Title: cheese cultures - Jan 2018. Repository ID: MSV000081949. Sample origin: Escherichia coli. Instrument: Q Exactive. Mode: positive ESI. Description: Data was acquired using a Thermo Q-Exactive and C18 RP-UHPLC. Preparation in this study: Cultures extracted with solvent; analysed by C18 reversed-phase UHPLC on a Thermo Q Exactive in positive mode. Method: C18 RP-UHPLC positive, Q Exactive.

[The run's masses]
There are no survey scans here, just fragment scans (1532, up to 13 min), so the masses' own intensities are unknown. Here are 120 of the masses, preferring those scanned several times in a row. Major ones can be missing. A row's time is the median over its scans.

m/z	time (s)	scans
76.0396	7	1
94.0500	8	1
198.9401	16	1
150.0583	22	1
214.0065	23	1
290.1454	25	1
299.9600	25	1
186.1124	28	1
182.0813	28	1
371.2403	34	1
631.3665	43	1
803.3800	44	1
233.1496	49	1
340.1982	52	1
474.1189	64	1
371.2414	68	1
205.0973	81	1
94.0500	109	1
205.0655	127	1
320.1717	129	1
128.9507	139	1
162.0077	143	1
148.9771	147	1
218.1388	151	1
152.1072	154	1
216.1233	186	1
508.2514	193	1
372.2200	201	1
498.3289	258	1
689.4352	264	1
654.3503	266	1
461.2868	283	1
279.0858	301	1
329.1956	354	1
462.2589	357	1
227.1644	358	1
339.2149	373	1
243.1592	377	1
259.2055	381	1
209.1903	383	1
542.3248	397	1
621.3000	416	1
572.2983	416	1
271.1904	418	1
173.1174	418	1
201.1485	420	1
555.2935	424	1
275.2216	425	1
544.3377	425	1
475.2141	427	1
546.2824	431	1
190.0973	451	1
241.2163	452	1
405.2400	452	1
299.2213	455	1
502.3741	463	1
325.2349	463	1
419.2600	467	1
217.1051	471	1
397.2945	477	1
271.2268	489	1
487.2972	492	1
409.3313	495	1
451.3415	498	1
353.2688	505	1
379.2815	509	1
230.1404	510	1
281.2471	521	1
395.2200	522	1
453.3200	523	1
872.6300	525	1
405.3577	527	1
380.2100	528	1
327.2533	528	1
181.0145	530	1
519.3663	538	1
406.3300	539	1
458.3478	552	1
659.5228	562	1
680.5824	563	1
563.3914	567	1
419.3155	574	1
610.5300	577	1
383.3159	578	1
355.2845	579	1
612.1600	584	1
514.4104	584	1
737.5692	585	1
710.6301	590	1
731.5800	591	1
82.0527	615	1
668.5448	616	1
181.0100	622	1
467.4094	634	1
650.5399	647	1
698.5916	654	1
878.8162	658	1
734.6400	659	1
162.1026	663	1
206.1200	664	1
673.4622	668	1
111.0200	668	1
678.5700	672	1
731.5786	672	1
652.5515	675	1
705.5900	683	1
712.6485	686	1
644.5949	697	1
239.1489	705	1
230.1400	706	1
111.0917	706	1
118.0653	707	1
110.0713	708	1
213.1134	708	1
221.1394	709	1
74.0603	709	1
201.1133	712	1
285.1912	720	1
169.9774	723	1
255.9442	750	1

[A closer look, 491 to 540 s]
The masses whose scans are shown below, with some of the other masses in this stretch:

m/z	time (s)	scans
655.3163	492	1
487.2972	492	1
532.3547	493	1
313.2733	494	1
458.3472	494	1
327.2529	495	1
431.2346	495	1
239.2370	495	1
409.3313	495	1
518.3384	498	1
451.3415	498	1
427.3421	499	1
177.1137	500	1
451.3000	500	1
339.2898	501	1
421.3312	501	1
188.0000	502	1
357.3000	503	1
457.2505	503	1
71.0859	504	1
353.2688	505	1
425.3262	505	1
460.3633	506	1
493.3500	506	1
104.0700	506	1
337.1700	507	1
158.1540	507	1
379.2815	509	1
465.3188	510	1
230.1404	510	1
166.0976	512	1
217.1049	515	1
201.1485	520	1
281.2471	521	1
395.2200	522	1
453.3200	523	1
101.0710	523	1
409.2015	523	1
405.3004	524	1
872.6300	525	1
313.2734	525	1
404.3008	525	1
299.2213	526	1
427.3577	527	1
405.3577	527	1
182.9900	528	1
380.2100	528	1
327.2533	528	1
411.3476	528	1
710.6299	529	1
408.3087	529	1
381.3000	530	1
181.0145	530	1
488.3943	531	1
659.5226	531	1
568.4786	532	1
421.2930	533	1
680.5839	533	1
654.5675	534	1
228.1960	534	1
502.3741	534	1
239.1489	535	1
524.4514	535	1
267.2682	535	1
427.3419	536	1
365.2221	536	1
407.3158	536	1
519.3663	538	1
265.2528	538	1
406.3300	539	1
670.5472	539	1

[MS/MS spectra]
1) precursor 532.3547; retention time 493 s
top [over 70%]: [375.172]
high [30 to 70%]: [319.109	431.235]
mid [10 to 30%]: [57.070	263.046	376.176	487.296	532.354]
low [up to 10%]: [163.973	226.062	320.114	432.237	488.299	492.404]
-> Neutral losses: C2H7N to 487.296. Ranked ion formulas (unconfirmed): C31H51NO4P+ 0.79. The first would be C31H50NO4P as [M+H]+. Assuming C31H51NO4P+: peaks explained: 487.296 C29H44O4P+, 431.235 C25H36O4P+, 375.172 C21H28O4P+, 319.109 C17H20O4P+, 263.046 C13H12O4P+, 57.070 C4H9+. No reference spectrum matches.

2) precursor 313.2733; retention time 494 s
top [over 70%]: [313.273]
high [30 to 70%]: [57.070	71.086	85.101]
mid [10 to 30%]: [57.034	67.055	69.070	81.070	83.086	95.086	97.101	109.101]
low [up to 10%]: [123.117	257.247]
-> Ion formula C19H37O3+; adduct and structure open. Likely class: Glycerolipids.
Peaks:
  57.034: C3H5O+
  57.070: C4H9+
  67.055: C5H7+
  69.070: C5H9+
  71.086: C5H11+
  81.070: C6H9+
  83.086: C6H11+
  85.101: C6H13+
  95.086: C7H11+
  97.101: C7H13+
  109.101: C8H13+
  123.117: C9H15+
  257.247: C16H33O2+ (loss of C3H4O)
  313.273: C19H37O3+ (precursor)

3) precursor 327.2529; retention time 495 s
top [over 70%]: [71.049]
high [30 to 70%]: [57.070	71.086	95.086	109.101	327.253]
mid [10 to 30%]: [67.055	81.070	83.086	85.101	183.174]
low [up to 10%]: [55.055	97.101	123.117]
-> Best ion formula, uncertain: C19H35O4+.
Peaks:
  55.055: C4H7+
  57.070: C4H9+
  67.055: C5H7+
  71.049: C4H7O+
  71.086: C5H11+
  81.070: C6H9+
  83.086: C6H11+
  85.101: C6H13+
  95.086: C7H11+
  97.101: C7H13+
  109.101: C8H13+
  123.117: C9H15+
  183.174: C12H23O+
  327.253: C19H35O4+ (precursor)

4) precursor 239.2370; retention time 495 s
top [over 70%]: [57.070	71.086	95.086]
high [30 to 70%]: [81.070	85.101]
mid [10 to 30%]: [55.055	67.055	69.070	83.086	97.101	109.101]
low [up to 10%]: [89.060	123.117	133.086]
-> Ion formula C16H31O+; adduct and structure open. Likely class: Fatty Acyls.
Peaks:
  55.055: C4H7+
  57.070: C4H9+
  67.055: C5H7+
  69.070: C5H9+
  71.086: C5H11+
  81.070: C6H9+
  83.086: C6H11+
  85.101: C6H13+
  95.086: C7H11+
  97.101: C7H13+
  109.101: C8H13+
  123.117: C9H15+

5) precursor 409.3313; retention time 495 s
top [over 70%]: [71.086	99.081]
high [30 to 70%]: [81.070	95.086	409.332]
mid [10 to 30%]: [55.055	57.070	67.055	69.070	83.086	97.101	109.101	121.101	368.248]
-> Ion formula C25H45O4+; adduct and structure open. Likely class: Glycerolipids.
Peaks:
  55.055: C4H7+
  57.070: C4H9+
  67.055: C5H7+
  69.070: C5H9+
  71.086: C5H11+
  81.070: C6H9+
  83.086: C6H11+
  95.086: C7H11+
  97.101: C7H13+
  99.081: C6H11O+
  109.101: C8H13+
  121.101: C9H13+
  409.332: C25H45O4+ (precursor)

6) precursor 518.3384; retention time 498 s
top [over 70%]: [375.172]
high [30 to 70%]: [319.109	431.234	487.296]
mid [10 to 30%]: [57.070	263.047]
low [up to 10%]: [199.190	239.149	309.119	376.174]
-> Neutral losses: CH5N to 487.296. Low-mass fragments fit 57.070 C4H9+. Ranked ion formulas (unconfirmed): C32H44N3O3+ 0.18. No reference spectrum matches.

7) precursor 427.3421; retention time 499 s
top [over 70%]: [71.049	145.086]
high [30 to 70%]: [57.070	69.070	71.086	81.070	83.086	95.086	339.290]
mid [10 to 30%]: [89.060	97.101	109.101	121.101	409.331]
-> Best ion formula, uncertain: C25H47O5+.
Peaks:
  57.070: C4H9+
  69.070: C5H9+
  71.049: C4H7O+
  71.086: C5H11+
  81.070: C6H9+
  83.086: C6H11+
  95.086: C7H11+
  97.101: C7H13+
  109.101: C8H13+
  121.101: C9H13+
  145.086: C7H13O3+
  339.290: C21H39O3+ (loss of C4H8O2)
  409.331: C25H45O4+ (loss of H2O)

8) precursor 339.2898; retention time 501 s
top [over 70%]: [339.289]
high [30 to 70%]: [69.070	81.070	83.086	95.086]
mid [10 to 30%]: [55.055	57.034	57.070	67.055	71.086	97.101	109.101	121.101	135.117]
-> Ion formula C21H39O3+; adduct and structure open. Likely class: Glycerolipids.
Peaks:
  55.055: C4H7+
  57.034: C3H5O+
  57.070: C4H9+
  67.055: C5H7+
  69.070: C5H9+
  71.086: C5H11+
  81.070: C6H9+
  83.086: C6H11+
  95.086: C7H11+
  97.101: C7H13+
  109.101: C8H13+
  121.101: C9H13+
  135.117: C10H15+
  339.289: C21H39O3+ (precursor)

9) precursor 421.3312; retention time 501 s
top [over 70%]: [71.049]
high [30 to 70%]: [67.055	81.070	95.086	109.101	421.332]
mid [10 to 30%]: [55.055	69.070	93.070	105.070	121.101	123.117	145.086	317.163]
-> Ion formula C26H45O4+; adduct and structure open.
Peaks:
  55.055: C4H7+
  67.055: C5H7+
  69.070: C5H9+
  71.049: C4H7O+
  81.070: C6H9+
  93.070: C7H9+
  95.086: C7H11+
  105.070: C8H9+
  109.101: C8H13+
  121.101: C9H13+
  123.117: C9H15+
  145.086: C7H13O3+
  421.332: C26H45O4+ (precursor)

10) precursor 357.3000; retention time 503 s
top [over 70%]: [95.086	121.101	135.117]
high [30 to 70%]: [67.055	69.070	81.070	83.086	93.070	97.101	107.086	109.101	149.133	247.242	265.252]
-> [M+H]+ of MG 18:1, C21H40O4.
Peaks:
  67.055: C5H7+
  69.070: C5H9+
  81.070: C6H9+
  83.086: C6H11+
  93.070: C7H9+
  95.086: C7H11+
  97.101: C7H13+
  107.086: C8H11+
  109.101: C8H13+
  121.101: C9H13+
  135.117: C10H15+
  149.133: C11H17+
  247.242: C18H31+
  265.252: C18H33O+ (loss of C3H8O3)

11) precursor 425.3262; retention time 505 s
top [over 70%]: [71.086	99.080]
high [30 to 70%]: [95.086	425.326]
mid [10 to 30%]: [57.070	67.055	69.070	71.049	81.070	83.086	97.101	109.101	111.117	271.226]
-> Ion formula C25H45O5+; adduct and structure open.
Peaks:
  57.070: C4H9+
  67.055: C5H7+
  69.070: C5H9+
  71.049: C4H7O+
  71.086: C5H11+
  81.070: C6H9+
  83.086: C6H11+
  95.086: C7H11+
  97.101: C7H13+
  99.080: C6H11O+
  109.101: C8H13+
  111.117: C8H15+
  271.226: C16H31O3+
  425.326: C25H45O5+ (precursor)

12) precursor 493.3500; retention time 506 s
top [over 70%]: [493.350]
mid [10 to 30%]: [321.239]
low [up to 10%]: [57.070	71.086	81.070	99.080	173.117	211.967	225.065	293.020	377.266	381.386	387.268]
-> Best ion formula, uncertain: C27H50NaO6+.

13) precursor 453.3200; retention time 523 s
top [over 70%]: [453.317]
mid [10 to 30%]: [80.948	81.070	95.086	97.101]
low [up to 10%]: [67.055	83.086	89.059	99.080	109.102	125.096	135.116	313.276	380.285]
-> Low-mass fragments fit 109.102 C8H13+, 99.080 C6H11O+, 97.101 C7H13+, 95.086 C7H11+, 89.059 C4H9O2+, 83.086 C6H11+, 81.070 C6H9+, 67.055 C5H7+. Formula: undetermined. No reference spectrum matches.

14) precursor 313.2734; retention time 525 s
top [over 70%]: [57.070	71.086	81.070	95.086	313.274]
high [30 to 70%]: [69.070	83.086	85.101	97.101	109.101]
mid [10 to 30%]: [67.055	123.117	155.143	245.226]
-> Ion formula C19H37O3+; adduct and structure open. Likely class: Glycerolipids.
Peaks:
  57.070: C4H9+
  67.055: C5H7+
  69.070: C5H9+
  71.086: C5H11+
  81.070: C6H9+
  83.086: C6H11+
  85.101: C6H13+
  95.086: C7H11+
  97.101: C7H13+
  109.101: C8H13+
  123.117: C9H15+
  155.143: C10H19O+
  245.226: C18H29+
  313.274: C19H37O3+ (precursor)

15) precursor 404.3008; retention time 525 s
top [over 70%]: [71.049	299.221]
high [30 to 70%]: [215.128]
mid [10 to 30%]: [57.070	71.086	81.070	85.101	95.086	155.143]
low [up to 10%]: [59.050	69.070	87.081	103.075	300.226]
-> Likely formula C21H38O6 ([M+NH4]+, ion C21H42NO6+). Likely class: Glycerolipids.
Peaks:
  57.070: C4H9+
  59.050: C3H7O+
  69.070: C5H9+
  71.049: C4H7O+
  71.086: C5H11+
  81.070: C6H9+
  85.101: C6H13+
  95.086: C7H11+
  155.143: C10H19O+
  215.128: C11H19O4+
  299.221: C17H31O4+

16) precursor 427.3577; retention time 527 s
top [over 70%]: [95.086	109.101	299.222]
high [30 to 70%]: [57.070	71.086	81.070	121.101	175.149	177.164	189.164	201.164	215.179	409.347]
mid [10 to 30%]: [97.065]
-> Ion formula C29H47O2+; adduct and structure open.
Peaks:
  57.070: C4H9+
  71.086: C5H11+
  81.070: C6H9+
  95.086: C7H11+
  97.065: C6H9O+
  109.101: C8H13+
  121.101: C9H13+
  175.149: C13H19+
  177.164: C13H21+
  189.164: C14H21+
  201.164: C15H21+
  215.179: C16H23+
  409.347: C29H45O+ (loss of H2O)

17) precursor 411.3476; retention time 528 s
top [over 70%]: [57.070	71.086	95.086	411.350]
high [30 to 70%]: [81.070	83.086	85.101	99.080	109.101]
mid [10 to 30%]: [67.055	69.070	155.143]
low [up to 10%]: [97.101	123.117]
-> Ranked ion formulas (unconfirmed): C25H47O4+ 0.89. The first would be C25H46O4 as [M+H]+. Assuming C25H47O4+: assigned product ions: 155.143 C10H19O+, 123.117 C9H15+, 109.101 C8H13+, 99.080 C6H11O+, 97.101 C7H13+, 95.086 C7H11+, 85.101 C6H13+, 83.086 C6H11+, 81.070 C6H9+, 71.086 C5H11+, 69.070 C5H9+, 67.055 C5H7+, 57.070 C4H9+. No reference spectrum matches.

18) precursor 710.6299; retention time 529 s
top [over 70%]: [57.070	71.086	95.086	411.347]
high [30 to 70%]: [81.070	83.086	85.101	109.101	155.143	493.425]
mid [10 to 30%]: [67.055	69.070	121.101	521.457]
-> Lipid: TG 40:1 (C43H80O6, [M+NH4]+).
Peaks:
  57.070: C4H9+
  67.055: C5H7+
  69.070: C5H9+
  71.086: C5H11+
  81.070: C6H9+
  83.086: C6H11+
  85.101: C6H13+
  95.086: C7H11+
  109.101: C8H13+
  121.101: C9H13+
  155.143: C10H19O+
  411.347: C25H47O4+
  493.425: C31H57O4+
  521.457: C33H61O4+

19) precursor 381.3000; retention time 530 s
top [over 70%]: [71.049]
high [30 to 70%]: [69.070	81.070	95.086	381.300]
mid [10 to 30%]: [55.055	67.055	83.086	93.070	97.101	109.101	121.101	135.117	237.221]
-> Ion formula C23H41O4+; adduct and structure open.
Peaks:
  55.055: C4H7+
  67.055: C5H7+
  69.070: C5H9+
  71.049: C4H7O+
  81.070: C6H9+
  83.086: C6H11+
  93.070: C7H9+
  95.086: C7H11+
  97.101: C7H13+
  109.101: C8H13+
  121.101: C9H13+
  135.117: C10H15+
  237.221: C16H29O+
  381.300: C23H41O4+ (precursor)

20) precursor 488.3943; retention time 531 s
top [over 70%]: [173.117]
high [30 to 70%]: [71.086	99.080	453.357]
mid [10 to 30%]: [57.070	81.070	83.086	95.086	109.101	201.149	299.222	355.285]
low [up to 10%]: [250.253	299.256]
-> Ion formula C27H54NO6+; adduct and structure open. Likely class: Glycerolipids.
Peaks:
  57.070: C4H9+
  71.086: C5H11+
  81.070: C6H9+
  83.086: C6H11+
  95.086: C7H11+
  99.080: C6H11O+
  109.101: C8H13+
  173.117: C9H17O3+
  201.149: C11H21O3+
  250.253: C17H32N+
  299.222: C17H31O4+
  355.285: C21H39O4+
  453.357: C27H49O5+ (loss of H2O + NH3)

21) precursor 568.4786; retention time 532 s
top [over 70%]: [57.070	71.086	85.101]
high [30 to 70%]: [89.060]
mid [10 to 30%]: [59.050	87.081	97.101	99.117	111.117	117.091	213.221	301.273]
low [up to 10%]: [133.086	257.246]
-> Likely formula C30H62O8 ([M+NH4]+, ion C30H66NO8+). Likely class: Organooxygen compounds.
Peaks:
  57.070: C4H9+
  59.050: C3H7O+
  71.086: C5H11+
  85.101: C6H13+
  87.081: C5H11O+
  97.101: C7H13+
  99.117: C7H15+
  111.117: C8H15+
  117.091: C6H13O2+
  213.221: C14H29O+
  301.273: C18H37O3+

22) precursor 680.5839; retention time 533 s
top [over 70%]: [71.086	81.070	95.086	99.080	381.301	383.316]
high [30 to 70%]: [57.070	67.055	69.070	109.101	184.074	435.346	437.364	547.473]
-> Lipid: TG 38:2 (C41H74O6, [M+NH4]+). Sum composition; the individual chains are not resolved.
Peaks:
  57.070: C4H9+
  67.055: C5H7+
  69.070: C5H9+
  71.086: C5H11+
  81.070: C6H9+
  95.086: C7H11+
  99.080: C6H11O+
  109.101: C8H13+
  381.301: C23H41O4+
  383.316: C23H43O4+
  435.346: C27H47O4+
  437.364: C27H49O4+
  547.473: C35H63O4+

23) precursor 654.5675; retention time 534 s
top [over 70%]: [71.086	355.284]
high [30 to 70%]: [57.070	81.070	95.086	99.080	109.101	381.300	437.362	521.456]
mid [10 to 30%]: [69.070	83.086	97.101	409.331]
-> Lipid: TG 36:1 (C39H72O6, [M+NH4]+). Only the total of carbons and double bonds is known.
Peaks:
  57.070: C4H9+
  69.070: C5H9+
  71.086: C5H11+
  81.070: C6H9+
  83.086: C6H11+
  95.086: C7H11+
  97.101: C7H13+
  99.080: C6H11O+
  109.101: C8H13+
  355.284: C21H39O4+
  381.300: C23H41O4+
  409.331: C25H45O4+
  437.362: C27H49O4+
  521.456: C33H61O4+

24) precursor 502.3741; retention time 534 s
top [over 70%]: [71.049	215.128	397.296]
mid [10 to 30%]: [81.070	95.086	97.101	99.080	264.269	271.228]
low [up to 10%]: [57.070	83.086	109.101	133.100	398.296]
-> Ranked ion formulas (unconfirmed): C27H52NO7+ 0.75. Assuming C27H52NO7+: assigned product ions: 397.296 C23H41O5+, 271.228 C16H31O3+, 264.269 C18H34N+, 215.128 C11H19O4+, 109.101 C8H13+, 99.080 C6H11O+, 97.101 C7H13+, 95.086 C7H11+, 83.086 C6H11+, 81.070 C6H9+, 71.049 C4H7O+, 57.070 C4H9+. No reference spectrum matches.

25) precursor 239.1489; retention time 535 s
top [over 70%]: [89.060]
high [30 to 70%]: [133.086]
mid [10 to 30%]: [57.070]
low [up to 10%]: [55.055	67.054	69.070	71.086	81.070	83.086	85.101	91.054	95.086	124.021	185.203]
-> Ion formula C10H23O6+; adduct and structure open. Likely class: Organooxygen compounds. May be an in-source fragment.
Peaks:
  55.055: C4H7+
  57.070: C4H9+
  67.054: C5H7+
  69.070: C5H9+
  71.086: C5H11+
  81.070: C6H9+
  83.086: C6H11+
  85.101: C6H13+
  89.060: C4H9O2+
  91.054: C7H7+
  95.086: C7H11+
  133.086: C6H13O3+

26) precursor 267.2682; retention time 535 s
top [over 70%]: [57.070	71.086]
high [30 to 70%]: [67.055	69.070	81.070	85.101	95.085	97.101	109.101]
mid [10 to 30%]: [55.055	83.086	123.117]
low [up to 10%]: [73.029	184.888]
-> Ion formula C18H35O+; adduct and structure open. Likely class: Fatty Acyls.
Peaks:
  55.055: C4H7+
  57.070: C4H9+
  67.055: C5H7+
  69.070: C5H9+
  71.086: C5H11+
  81.070: C6H9+
  83.086: C6H11+
  85.101: C6H13+
  95.085: C7H11+
  97.101: C7H13+
  109.101: C8H13+
  123.117: C9H15+

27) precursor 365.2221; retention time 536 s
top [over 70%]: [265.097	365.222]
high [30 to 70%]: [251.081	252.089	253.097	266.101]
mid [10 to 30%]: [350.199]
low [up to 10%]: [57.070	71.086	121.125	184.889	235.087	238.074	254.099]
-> Likely formula C23H28N2O2 ([M+H]+, ion C23H29N2O2+). Likely class: Anthracenes.
Peaks:
  57.070: C4H9+
  71.086: C5H11+
  251.081: C15H11N2O2+
  252.089: C15H12N2O2+•
  253.097: C15H13N2O2+
  265.097: C16H13N2O2+
  350.199: C22H26N2O2+•
  365.222: C23H29N2O2+ (precursor)
Structure candidates for C23H28N2O2 [M+H]+, most likely first:
  0.47 1-(methylamino)-4-(octylamino)anthracene-9,10-dione, CCCCCCCCNc1ccc(NC)c2c1C(=O)c1ccccc1C2=O
  0.18 1-(2-ethylhexylamino)-4-(methylamino)anthracene-9,10-dione, CCCCC(CC)CNc1ccc(NC)c2c1C(=O)c1ccccc1C2=O
  0.35 none of these

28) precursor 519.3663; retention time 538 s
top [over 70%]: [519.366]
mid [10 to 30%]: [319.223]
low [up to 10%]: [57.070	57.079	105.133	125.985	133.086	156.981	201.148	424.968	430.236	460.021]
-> Best ion formula, uncertain: C29H52NaO6+.

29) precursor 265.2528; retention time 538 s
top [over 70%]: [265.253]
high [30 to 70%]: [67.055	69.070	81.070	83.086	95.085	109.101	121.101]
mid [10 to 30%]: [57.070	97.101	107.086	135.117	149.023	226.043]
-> Ion formula C18H33O+; adduct and structure open. Likely class: Fatty Acyls.
Peaks:
  57.070: C4H9+
  67.055: C5H7+
  69.070: C5H9+
  81.070: C6H9+
  83.086: C6H11+
  95.085: C7H11+
  97.101: C7H13+
  107.086: C8H11+
  109.101: C8H13+
  121.101: C9H13+
  135.117: C10H15+
  265.253: C18H33O+ (precursor)

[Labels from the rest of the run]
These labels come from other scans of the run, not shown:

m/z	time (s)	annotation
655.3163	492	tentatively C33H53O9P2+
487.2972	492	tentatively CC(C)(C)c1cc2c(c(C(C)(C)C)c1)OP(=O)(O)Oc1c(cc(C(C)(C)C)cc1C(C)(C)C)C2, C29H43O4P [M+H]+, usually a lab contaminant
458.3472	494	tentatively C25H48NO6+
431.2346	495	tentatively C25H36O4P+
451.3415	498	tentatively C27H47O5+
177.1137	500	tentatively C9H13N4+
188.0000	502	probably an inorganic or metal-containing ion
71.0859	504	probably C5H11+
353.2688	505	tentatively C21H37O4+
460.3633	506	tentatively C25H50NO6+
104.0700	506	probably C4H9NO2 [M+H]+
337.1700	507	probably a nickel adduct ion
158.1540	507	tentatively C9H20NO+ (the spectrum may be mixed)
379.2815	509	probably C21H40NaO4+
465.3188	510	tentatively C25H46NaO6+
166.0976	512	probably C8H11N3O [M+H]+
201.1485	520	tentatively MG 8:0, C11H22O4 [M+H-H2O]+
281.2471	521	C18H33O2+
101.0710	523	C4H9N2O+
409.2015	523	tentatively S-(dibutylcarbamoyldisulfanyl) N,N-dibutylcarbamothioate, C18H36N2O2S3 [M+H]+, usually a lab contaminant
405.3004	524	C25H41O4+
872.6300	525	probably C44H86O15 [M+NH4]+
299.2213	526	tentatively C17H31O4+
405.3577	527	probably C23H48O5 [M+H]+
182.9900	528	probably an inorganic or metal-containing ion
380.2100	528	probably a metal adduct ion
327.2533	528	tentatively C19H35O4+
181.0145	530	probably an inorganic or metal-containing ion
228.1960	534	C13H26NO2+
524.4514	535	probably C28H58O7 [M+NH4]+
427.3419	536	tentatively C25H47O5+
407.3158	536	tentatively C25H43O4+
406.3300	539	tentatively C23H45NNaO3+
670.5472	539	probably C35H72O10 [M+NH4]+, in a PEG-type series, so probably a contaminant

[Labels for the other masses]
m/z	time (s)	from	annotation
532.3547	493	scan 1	unassigned
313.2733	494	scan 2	C19H37O3+
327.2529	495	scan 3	tentatively C19H35O4+
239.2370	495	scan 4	C16H31O+
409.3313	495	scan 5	C25H45O4+
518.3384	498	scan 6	unassigned
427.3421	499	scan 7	tentatively C25H47O5+
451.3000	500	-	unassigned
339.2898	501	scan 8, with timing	probably [M+H-H2O]+ of the molecule that gives 357.3000 (MG 18:1)
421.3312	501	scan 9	C26H45O4+
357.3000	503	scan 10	MG 18:1, C21H40O4 [M+H]+
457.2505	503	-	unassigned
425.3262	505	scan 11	C25H45O5+
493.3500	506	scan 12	tentatively C27H50NaO6+
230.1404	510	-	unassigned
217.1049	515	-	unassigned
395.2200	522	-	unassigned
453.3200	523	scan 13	unassigned
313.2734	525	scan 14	C19H37O3+
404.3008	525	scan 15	probably C21H38O6 [M+NH4]+
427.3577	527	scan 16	C29H47O2+
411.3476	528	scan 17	unassigned
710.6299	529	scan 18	TG 40:1, C43H80O6 [M+NH4]+
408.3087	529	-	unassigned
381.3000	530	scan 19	C23H41O4+
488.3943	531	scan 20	C27H54NO6+
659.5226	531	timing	probably [M+Na]+ of the molecule that gives 654.5675 (TG 36:1)
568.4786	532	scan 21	probably C30H62O8 [M+NH4]+
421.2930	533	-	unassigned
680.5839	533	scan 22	TG 38:2, C41H74O6 [M+NH4]+
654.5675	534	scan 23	TG 36:1, C39H72O6 [M+NH4]+
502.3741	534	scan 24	unassigned
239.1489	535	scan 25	C10H23O6+
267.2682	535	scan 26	C18H35O+
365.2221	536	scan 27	probably C23H28N2O2 [M+H]+
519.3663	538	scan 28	tentatively C29H52NaO6+
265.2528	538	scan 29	C18H33O+

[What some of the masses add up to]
- At 503 s, 2 masses probably come from one molecule, MG 18:1 (C21H40O4): 357.3000 [M+H]+ and 339.2898 [M+H-H2O]+.
- At 534 s, 2 masses probably come from one molecule, TG 36:1 (C39H72O6): 654.5675 [M+NH4]+ and 659.5226 [M+Na]+.